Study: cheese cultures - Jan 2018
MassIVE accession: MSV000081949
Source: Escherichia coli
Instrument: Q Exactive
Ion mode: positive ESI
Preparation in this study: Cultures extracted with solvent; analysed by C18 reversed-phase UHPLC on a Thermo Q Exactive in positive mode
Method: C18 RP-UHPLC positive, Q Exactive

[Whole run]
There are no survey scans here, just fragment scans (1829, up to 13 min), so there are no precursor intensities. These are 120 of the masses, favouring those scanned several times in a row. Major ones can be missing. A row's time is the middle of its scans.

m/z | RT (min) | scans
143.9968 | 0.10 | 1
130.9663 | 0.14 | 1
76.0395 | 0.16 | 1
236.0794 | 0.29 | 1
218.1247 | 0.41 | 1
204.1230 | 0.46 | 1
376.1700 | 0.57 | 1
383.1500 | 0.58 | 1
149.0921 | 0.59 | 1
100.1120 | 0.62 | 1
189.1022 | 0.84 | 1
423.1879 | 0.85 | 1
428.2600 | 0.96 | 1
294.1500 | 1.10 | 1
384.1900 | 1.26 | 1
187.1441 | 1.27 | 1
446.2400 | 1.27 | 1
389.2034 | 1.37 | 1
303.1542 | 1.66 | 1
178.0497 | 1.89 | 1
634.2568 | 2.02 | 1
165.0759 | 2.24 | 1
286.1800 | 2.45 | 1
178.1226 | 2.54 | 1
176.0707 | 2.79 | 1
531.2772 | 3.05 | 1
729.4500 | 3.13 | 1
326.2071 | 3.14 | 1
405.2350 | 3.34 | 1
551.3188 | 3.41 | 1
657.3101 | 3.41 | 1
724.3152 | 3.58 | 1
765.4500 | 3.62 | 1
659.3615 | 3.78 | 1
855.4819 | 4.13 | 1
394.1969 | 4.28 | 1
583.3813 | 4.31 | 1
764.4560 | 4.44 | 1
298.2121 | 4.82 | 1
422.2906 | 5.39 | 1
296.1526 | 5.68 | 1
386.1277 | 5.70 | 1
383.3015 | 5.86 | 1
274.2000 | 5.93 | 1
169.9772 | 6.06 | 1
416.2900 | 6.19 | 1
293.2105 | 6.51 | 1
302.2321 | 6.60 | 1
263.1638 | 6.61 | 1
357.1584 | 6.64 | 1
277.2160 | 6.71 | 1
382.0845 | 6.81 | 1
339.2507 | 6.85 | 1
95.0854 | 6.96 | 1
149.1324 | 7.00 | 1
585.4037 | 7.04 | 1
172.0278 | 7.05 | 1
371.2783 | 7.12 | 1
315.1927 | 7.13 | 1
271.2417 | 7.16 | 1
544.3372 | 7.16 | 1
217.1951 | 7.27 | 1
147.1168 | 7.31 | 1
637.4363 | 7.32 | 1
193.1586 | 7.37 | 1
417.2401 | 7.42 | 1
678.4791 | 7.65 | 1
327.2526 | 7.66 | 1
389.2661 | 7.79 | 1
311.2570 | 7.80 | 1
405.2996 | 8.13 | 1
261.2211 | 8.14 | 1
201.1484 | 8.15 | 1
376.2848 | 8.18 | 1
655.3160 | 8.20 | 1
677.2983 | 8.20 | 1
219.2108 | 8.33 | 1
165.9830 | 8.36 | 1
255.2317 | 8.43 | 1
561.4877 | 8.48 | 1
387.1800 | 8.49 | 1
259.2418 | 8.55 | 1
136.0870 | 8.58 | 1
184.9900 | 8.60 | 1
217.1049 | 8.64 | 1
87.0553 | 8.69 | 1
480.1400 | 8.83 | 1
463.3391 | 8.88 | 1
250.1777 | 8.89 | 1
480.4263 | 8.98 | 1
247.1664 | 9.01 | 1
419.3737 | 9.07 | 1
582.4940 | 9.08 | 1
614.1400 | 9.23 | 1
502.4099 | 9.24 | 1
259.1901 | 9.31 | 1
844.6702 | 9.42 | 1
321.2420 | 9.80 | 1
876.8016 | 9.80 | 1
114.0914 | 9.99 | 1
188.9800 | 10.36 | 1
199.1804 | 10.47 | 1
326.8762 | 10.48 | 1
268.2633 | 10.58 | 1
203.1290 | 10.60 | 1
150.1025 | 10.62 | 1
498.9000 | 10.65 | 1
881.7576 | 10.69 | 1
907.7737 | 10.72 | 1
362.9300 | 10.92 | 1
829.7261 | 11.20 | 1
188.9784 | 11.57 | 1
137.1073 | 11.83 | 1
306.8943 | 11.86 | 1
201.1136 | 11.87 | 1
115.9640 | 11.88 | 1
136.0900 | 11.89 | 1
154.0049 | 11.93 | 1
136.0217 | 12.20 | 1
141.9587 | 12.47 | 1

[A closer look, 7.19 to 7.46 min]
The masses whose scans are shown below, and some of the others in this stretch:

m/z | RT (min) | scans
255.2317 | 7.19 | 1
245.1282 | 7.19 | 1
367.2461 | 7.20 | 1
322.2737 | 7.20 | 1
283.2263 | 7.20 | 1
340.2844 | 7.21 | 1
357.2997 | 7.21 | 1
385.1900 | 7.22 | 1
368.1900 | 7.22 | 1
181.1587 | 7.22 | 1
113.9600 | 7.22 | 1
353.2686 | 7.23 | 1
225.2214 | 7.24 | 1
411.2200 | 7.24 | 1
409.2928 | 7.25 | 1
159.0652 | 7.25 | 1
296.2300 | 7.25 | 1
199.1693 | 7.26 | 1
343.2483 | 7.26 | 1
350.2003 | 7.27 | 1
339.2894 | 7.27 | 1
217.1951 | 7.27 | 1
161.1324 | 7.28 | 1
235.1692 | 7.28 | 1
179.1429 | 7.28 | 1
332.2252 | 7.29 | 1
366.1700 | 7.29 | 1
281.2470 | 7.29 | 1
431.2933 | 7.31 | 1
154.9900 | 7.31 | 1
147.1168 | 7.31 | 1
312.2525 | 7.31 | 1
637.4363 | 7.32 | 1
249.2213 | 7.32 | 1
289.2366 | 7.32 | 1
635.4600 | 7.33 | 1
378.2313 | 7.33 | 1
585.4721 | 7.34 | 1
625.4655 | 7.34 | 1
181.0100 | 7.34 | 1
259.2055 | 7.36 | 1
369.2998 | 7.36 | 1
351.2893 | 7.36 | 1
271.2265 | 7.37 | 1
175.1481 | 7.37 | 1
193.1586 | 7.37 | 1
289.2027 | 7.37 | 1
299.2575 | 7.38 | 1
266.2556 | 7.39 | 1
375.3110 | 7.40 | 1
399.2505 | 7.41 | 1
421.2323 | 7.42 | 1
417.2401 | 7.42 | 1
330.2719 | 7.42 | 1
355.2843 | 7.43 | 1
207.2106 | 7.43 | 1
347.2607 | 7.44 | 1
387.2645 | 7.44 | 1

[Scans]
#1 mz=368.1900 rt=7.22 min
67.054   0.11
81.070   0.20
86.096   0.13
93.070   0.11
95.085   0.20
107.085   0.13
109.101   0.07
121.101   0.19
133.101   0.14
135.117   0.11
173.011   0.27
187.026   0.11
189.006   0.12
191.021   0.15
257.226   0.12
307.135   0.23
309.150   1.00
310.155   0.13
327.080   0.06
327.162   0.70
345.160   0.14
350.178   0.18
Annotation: By mass alone: 135.117 C10H15+, 133.101 C10H13+, 121.101 C9H13+, 109.101 C8H13+, 107.085 C8H11+, 95.085 C7H11+, 93.070 C7H9+, 86.096 C5H12N+, 81.070 C6H9+, 67.054 C5H7+.

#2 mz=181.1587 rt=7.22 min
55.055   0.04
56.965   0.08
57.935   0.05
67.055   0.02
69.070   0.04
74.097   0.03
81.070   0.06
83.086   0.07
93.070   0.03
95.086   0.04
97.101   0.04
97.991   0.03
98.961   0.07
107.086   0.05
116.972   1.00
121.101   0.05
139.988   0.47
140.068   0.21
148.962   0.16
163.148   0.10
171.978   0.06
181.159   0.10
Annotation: The ion is C12H21O+. A better scan would help confirm this. Much of the strong signal is not assigned to this ion.

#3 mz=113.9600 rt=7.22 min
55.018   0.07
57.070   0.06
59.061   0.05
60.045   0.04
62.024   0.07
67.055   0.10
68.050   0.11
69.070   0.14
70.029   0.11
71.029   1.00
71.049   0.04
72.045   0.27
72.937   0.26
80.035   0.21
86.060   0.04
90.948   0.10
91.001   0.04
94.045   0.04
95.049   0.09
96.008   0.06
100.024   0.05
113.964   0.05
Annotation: No annotation.

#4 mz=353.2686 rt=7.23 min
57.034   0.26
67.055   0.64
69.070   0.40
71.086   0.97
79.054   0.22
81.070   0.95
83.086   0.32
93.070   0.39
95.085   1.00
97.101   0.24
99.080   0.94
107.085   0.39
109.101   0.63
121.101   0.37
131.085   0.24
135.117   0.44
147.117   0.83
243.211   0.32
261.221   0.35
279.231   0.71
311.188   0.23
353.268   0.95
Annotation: The ion is C21H37O4+. (p = 1.00).
Fragment ions:
  m/z 57.034 C3H5O+
  m/z 67.055 C5H7+
  m/z 69.070 C5H9+
  m/z 71.086 C5H11+
  m/z 79.054 C6H7+
  m/z 81.070 C6H9+
  m/z 83.086 C6H11+
  m/z 93.070 C7H9+
  m/z 95.085 C7H11+
  m/z 97.101 C7H13+
  m/z 99.080 C6H11O+
  m/z 107.085 C8H11+
  m/z 109.101 C8H13+
  m/z 121.101 C9H13+
  m/z 131.085 C10H11+
  m/z 135.117 C10H15+
  m/z 147.117 C11H15+
  m/z 243.211 C18H27+
  m/z 261.221 C18H29O+ (C3H8O3 lost)
  m/z 279.231 C18H31O2+ (C3H6O2 lost)
  m/z 353.268 C21H37O4+ precursor

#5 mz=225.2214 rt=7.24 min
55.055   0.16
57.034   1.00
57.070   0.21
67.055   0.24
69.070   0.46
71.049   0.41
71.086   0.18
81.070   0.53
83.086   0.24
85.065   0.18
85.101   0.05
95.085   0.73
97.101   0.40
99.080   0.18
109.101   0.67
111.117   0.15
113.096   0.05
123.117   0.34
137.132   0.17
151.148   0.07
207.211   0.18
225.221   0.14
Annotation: The ion is C15H29O+. (p = 1.00).
Fragment ions:
  m/z 55.055 C4H7+
  m/z 57.034 C3H5O+
  m/z 57.070 C4H9+
  m/z 67.055 C5H7+
  m/z 69.070 C5H9+
  m/z 71.049 C4H7O+
  m/z 71.086 C5H11+
  m/z 81.070 C6H9+
  m/z 83.086 C6H11+
  m/z 85.065 C5H9O+
  m/z 85.101 C6H13+
  m/z 95.085 C7H11+
  m/z 97.101 C7H13+
  m/z 99.080 C6H11O+
  m/z 109.101 C8H13+
  m/z 111.117 C8H15+
  m/z 113.096 C7H13O+
  m/z 123.117 C9H15+
  m/z 137.132 C10H17+ (C5H12O lost)
  m/z 151.148 C11H19+ (C4H10O lost)
  m/z 207.211 C15H27+ (H2O lost)
  m/z 225.221 C15H29O+ precursor
Chance of each structure:
  0.11 Cyclopentadecanone, O=C1CCCCCCCCCCCCCC1 as [M+H]+
  0.08 15-hydroxypentadecan-2-one, CC(=O)CCCCCCCCCCCCCO as [M+H-H2O]+
  0.05 13-hydroxypentadecan-2-one, CCC(O)CCCCCCCCCCC(C)=O as [M+H-H2O]+
  0.76 not listed

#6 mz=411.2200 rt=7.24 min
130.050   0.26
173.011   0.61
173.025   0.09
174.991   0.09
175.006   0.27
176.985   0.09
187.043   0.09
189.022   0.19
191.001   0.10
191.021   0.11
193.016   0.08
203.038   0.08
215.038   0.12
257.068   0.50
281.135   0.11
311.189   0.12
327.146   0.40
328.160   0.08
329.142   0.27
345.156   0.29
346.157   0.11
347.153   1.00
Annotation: By mass alone: 130.050 C5H8NO3+.

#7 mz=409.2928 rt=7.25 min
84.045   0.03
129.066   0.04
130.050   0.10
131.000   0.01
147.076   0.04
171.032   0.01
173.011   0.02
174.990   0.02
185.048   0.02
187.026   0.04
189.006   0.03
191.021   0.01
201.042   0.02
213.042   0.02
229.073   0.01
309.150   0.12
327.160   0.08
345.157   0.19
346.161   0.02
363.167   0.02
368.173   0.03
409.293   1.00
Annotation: By mass alone: 147.076 C5H11N2O3+, 130.050 C5H8NO3+, 129.066 C5H9N2O2+, 84.045 C4H6NO+.

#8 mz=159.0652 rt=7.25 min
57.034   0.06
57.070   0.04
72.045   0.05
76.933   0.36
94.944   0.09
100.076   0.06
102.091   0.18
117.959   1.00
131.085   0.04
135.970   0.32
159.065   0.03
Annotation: Reads as inorganic or metal-containing ion. (p = 0.80)

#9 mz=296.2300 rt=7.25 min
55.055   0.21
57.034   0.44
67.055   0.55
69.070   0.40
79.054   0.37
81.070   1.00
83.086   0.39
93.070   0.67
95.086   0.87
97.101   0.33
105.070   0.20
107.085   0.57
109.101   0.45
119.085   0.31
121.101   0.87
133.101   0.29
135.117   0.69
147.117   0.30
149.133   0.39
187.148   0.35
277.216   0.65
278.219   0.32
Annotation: The ion is C18H31O3+. The selected precursor is its M+1 isotope peak. (p = 0.91)

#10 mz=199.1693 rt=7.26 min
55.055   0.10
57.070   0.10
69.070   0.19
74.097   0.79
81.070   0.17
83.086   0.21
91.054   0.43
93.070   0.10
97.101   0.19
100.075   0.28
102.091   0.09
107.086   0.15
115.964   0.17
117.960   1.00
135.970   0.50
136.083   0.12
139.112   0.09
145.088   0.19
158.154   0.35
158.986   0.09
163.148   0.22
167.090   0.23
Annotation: The ion is C12H23O2+. Much of the strong signal is not assigned to this ion.

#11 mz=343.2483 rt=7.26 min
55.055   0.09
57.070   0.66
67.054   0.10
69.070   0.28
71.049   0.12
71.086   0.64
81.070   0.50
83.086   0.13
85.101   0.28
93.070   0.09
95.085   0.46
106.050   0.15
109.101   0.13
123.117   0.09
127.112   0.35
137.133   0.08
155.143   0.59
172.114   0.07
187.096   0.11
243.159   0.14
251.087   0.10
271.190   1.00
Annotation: The ion is C19H35O5+. (p = 0.91).
Fragment ions:
  m/z 55.055 C4H7+
  m/z 57.070 C4H9+
  m/z 67.054 C5H7+
  m/z 69.070 C5H9+
  m/z 71.049 C4H7O+
  m/z 71.086 C5H11+
  m/z 81.070 C6H9+
  m/z 83.086 C6H11+
  m/z 85.101 C6H13+
  m/z 93.070 C7H9+
  m/z 95.085 C7H11+
  m/z 109.101 C8H13+
  m/z 123.117 C9H15+
  m/z 127.112 C8H15O+
  m/z 137.133 C10H17+
  m/z 155.143 C10H19O+
  m/z 187.096 C9H15O4+
  m/z 243.159 C13H23O4+
  m/z 271.190 C15H27O4+ (C4H8O lost)

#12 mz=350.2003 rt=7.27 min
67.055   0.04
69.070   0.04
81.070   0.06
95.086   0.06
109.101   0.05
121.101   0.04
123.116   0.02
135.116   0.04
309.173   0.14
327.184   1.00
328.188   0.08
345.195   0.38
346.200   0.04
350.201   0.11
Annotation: By mass alone: 95.086 C7H11+, 81.070 C6H9+.

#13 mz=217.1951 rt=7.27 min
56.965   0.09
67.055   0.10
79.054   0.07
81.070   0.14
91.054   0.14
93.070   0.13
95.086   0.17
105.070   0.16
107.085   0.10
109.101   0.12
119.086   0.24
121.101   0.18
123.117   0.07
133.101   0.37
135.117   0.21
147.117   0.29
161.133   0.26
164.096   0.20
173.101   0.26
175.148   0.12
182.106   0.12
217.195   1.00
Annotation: The ion is C16H25+. (p = 1.00).
Fragment ions:
  m/z 67.055 C5H7+
  m/z 79.054 C6H7+
  m/z 81.070 C6H9+
  m/z 91.054 C7H7+
  m/z 93.070 C7H9+
  m/z 95.086 C7H11+
  m/z 105.070 C8H9+
  m/z 107.085 C8H11+
  m/z 109.101 C8H13+
  m/z 119.086 C9H11+ (C7H14 lost)
  m/z 121.101 C9H13+ (C7H12 lost)
  m/z 123.117 C9H15+ (C7H10 lost)
  m/z 133.101 C10H13+ (C6H12 lost)
  m/z 135.117 C10H15+ (C6H10 lost)
  m/z 147.117 C11H15+ (C5H10 lost)
  m/z 161.133 C12H17+ (C4H8 lost)
  m/z 175.148 C13H19+ (C3H6 lost)
  m/z 217.195 C16H25+ precursor

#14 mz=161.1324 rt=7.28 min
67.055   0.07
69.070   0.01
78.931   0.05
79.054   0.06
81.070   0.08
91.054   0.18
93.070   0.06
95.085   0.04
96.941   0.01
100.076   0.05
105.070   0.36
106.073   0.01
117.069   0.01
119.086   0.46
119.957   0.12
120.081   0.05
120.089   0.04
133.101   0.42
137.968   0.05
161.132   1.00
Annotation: Mass differences fit C2H4 to 133.101, C3H6 to 119.086, C4H8 to 105.070, C5H8 to 93.070. By mass alone: 133.101 C10H13+, 119.086 C9H11+, 105.070 C8H9+, 95.085 C7H11+, 93.070 C7H9+, 91.054 C7H7+, 81.070 C6H9+, 79.054 C6H7+, 67.055 C5H7+. Commonly read as 91.054 (benzyl or tropylium), though other structures fit.

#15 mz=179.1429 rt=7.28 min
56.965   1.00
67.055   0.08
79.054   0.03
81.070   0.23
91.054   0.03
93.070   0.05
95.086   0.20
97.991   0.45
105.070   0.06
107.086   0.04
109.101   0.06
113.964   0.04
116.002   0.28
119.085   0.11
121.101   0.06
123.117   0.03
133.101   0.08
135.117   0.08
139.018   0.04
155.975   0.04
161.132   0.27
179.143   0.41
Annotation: The ion is C12H19O+. Much of the strong signal is not assigned to this ion.

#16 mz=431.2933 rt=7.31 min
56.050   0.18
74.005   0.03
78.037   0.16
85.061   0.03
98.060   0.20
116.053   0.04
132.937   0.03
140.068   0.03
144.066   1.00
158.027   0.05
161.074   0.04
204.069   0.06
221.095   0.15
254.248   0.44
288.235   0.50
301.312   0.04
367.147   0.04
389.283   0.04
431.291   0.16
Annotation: Ranked ion formulas (unconfirmed): C22H43N2O4S+ 0.57. The first would be C22H42N2O4S as [M+H]+. If C22H43N2O4S+: assigned product ions: 389.283 C20H41N2O3S+, 288.235 C16H34NOS+, 254.248 C16H32NO+, 221.095 C8H17N2O3S+, 204.069 C8H14NO3S+, 158.027 C6H8NO2S+, 144.066 C6H10NO3+, 116.053 C5H10NS+, 98.060 C5H8NO+, 78.037 C2H8NS+, 56.050 C3H6N+.

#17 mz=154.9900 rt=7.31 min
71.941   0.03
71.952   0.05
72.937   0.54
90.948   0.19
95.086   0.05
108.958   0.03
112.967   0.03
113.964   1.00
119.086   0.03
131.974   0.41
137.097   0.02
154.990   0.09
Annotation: Reads as inorganic or metal-containing ion. (p = 0.80)

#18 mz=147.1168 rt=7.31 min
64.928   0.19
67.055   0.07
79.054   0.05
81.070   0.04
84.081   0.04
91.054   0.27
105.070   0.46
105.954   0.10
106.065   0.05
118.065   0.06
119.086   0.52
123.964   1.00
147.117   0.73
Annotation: Ion formula probably C11H15+. (p = 0.89).
Fragment ions:
  m/z 67.055 C5H7+ (C6H8 lost)
  m/z 79.054 C6H7+ (C5H8 lost)
  m/z 91.054 C7H7+ (C4H8 lost)
  m/z 105.070 C8H9+ (C3H6 lost)
  m/z 119.086 C9H11+ (C2H4 lost)
  m/z 147.117 C11H15+ precursor

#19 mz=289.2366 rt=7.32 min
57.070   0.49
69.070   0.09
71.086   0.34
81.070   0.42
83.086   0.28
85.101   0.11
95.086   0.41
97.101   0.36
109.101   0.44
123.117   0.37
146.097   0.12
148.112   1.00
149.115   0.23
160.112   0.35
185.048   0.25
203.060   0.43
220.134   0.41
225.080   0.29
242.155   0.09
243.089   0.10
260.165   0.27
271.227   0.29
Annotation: The ion is C16H33O4+. (p = 0.95).
Fragment ions:
  m/z 57.070 C4H9+
  m/z 69.070 C5H9+
  m/z 71.086 C5H11+
  m/z 81.070 C6H9+
  m/z 83.086 C6H11+
  m/z 85.101 C6H13+
  m/z 95.086 C7H11+
  m/z 97.101 C7H13+
  m/z 109.101 C8H13+
  m/z 123.117 C9H15+
  m/z 271.227 C16H31O3+ (H2O lost)

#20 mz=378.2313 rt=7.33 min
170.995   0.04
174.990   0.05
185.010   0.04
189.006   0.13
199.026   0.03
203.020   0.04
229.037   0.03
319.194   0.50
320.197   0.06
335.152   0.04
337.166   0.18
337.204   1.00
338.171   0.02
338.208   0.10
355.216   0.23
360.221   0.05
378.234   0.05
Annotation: Ranked ion formulas (unconfirmed): C18H36NO5S+ 0.14.

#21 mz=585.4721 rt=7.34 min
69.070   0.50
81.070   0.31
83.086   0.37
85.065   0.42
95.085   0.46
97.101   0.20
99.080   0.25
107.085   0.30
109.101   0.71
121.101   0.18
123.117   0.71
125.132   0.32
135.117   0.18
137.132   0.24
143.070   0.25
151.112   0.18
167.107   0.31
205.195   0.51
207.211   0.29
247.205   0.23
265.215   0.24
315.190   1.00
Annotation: By mass alone: 167.107 C10H15O2+, 151.112 C10H15O+, 143.070 C7H11O3+, 137.132 C10H17+, 135.117 C10H15+, 125.132 C9H17+, 123.117 C9H15+, 121.101 C9H13+, 109.101 C8H13+, 107.085 C8H11+, 99.080 C6H11O+, 97.101 C7H13+, 95.085 C7H11+, 85.065 C5H9O+, 83.086 C6H11+, 81.070 C6H9+, 69.070 C5H9+.

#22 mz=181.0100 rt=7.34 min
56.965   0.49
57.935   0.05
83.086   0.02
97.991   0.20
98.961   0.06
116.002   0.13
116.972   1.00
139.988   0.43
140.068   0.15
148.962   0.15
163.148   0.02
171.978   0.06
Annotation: Reads as inorganic or metal-containing ion. (p = 0.80)

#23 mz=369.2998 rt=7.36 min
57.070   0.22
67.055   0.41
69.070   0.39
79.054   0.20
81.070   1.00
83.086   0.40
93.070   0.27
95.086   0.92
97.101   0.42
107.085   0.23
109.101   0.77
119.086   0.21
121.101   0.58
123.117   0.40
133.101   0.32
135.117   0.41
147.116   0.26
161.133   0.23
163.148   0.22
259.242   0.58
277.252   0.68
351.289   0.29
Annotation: Likely the lipid MG 19:2 (C22H40O4, [M+H]+). (p = 0.80).
Fragment ions:
  m/z 57.070 C4H9+
  m/z 67.055 C5H7+
  m/z 69.070 C5H9+
  m/z 79.054 C6H7+
  m/z 81.070 C6H9+
  m/z 83.086 C6H11+
  m/z 93.070 C7H9+
  m/z 95.086 C7H11+
  m/z 97.101 C7H13+
  m/z 107.085 C8H11+
  m/z 109.101 C8H13+
  m/z 119.086 C9H11+
  m/z 121.101 C9H13+
  m/z 123.117 C9H15+
  m/z 133.101 C10H13+
  m/z 135.117 C10H15+
  m/z 147.116 C11H15+
  m/z 161.133 C12H17+
  m/z 163.148 C12H19+
  m/z 259.242 C19H31+
  m/z 277.252 C19H33O+ (C3H8O3 lost)
  m/z 351.289 C22H39O3+ (H2O lost)

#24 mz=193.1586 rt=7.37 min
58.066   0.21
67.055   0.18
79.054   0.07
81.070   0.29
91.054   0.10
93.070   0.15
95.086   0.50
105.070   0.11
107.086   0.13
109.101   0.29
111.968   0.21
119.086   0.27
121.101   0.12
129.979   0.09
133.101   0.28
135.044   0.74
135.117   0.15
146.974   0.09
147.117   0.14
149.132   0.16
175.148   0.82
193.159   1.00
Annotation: Ion C13H21O+, likely [M+H]+ of C13H20O; structure open. (p = 0.80).
Fragment ions:
  m/z 67.055 C5H7+
  m/z 79.054 C6H7+
  m/z 81.070 C6H9+
  m/z 91.054 C7H7+
  m/z 93.070 C7H9+
  m/z 95.086 C7H11+ (C6H10O lost)
  m/z 105.070 C8H9+ (C5H12O lost)
  m/z 107.086 C8H11+ (C5H10O lost)
  m/z 109.101 C8H13+ (C5H8O lost)
  m/z 119.086 C9H11+ (C4H10O lost)
  m/z 121.101 C9H13+ (C4H8O lost)
  m/z 133.101 C10H13+ (C3H8O lost)
  m/z 135.117 C10H15+ (C3H6O lost)
  m/z 147.117 C11H15+ (C2H6O lost)
  m/z 149.132 C11H17+ (C2H4O lost)
  m/z 175.148 C13H19+ (H2O lost)
  m/z 193.159 C13H21O+ precursor

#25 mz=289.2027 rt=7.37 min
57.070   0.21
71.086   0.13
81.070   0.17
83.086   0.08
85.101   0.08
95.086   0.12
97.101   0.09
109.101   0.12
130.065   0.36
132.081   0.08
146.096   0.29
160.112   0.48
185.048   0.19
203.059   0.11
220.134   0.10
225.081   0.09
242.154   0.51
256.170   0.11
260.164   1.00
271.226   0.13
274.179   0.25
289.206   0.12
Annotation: By mass alone: 160.112 C11H14N+, 146.096 C10H12N+, 132.081 C9H10N+, 130.065 C9H8N+, 109.101 C8H13+, 97.101 C7H13+, 95.086 C7H11+, 85.101 C6H13+, 83.086 C6H11+, 81.070 C6H9+, 71.086 C5H11+, 57.070 C4H9+. Commonly read as 130.065 (indole methylene), though other structures fit.

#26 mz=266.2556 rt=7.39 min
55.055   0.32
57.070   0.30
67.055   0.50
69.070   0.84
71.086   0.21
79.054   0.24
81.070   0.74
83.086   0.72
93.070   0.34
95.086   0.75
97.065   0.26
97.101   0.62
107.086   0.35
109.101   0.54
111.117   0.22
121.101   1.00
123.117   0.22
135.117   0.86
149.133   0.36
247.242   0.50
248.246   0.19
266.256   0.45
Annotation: By mass alone: 71.086 C5H11+, 57.070 C4H9+, 55.055 C4H7+.

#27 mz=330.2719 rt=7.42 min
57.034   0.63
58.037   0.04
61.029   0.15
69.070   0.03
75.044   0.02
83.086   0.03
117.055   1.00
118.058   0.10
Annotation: Ion formula probably C19H37O4+. The selected precursor is its M+1 isotope peak. (p = 0.72)

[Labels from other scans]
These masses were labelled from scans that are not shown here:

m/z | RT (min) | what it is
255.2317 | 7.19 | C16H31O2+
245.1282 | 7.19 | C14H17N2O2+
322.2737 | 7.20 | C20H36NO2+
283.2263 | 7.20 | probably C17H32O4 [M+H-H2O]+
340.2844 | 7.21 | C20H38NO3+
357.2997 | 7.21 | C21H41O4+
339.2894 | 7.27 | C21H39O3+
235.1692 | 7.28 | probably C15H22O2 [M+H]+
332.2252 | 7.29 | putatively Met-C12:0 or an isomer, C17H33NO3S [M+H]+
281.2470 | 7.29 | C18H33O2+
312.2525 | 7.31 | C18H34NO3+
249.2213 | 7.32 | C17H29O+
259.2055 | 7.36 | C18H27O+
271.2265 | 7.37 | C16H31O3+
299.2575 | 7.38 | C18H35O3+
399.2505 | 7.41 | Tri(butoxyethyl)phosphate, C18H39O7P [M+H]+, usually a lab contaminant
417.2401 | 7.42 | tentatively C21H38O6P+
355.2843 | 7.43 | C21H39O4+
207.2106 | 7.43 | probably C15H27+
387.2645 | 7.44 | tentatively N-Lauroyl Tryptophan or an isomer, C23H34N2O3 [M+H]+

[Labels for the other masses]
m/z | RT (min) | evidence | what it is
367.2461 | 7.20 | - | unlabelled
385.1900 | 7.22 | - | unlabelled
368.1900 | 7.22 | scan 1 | unlabelled
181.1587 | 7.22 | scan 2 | probably C12H21O+ (the spectrum may be mixed)
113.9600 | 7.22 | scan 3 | unlabelled
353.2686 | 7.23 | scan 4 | C21H37O4+
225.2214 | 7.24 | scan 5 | C15H29O+
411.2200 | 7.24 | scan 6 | unlabelled
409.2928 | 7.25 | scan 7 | unlabelled
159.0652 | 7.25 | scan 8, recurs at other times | probably an inorganic or metal-containing ion (perhaps background, or a peak's tail)
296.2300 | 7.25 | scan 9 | perhaps an isotope peak of C18H31O3+
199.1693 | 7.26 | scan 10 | probably C12H23O2+ (the spectrum may be mixed)
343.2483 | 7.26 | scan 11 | C19H35O5+
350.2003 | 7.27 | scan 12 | unlabelled
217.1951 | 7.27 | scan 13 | C16H25+
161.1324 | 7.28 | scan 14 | unlabelled
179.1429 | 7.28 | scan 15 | probably C12H19O+ (the spectrum may be mixed)
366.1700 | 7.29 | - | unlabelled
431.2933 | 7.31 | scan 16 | unlabelled
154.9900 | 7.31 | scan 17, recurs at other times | probably an inorganic or metal-containing ion (perhaps background, or a peak's tail)
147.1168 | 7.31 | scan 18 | tentatively C11H15+
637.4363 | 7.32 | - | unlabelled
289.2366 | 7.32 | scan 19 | C16H33O4+
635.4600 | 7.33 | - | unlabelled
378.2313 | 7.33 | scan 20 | unlabelled
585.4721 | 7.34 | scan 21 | unlabelled
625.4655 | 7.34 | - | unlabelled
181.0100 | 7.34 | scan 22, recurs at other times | probably an inorganic or metal-containing ion (perhaps background, or a peak's tail)
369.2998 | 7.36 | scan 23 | likely MG 19:2, C22H40O4 [M+H]+
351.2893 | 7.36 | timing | probably [M+H-H2O]+ of the molecule that gives 369.2998 (likely MG 19:2)
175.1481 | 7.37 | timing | probably [M+H-H2O]+ of the molecule that gives 193.1586 (C13H20O)
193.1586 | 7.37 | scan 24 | probably C13H20O [M+H]+
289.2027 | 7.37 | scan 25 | unlabelled
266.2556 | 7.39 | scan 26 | unlabelled
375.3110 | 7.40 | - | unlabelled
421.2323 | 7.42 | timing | probably [M+Na]+ of the molecule that gives 399.2505 (Tri(butoxyethyl)phosphate), usually a lab contaminant
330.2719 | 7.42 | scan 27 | perhaps an isotope peak of C19H37O4+
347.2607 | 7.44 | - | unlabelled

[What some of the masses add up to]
- At 7.36 min, 2 masses probably come from one molecule, likely MG 19:2 (C22H40O4): 369.2998 [M+H]+ and 351.2893 [M+H-H2O]+.
- At 7.37 min, 2 masses probably come from one molecule, C13H20O: 193.1586 [M+H]+ and 175.1481 [M+H-H2O]+.
- At 7.41 min, 2 masses probably come from one molecule, Tri(butoxyethyl)phosphate (C18H39O7P), usually a lab contaminant: 399.2505 [M+H]+ and 421.2323 [M+Na]+.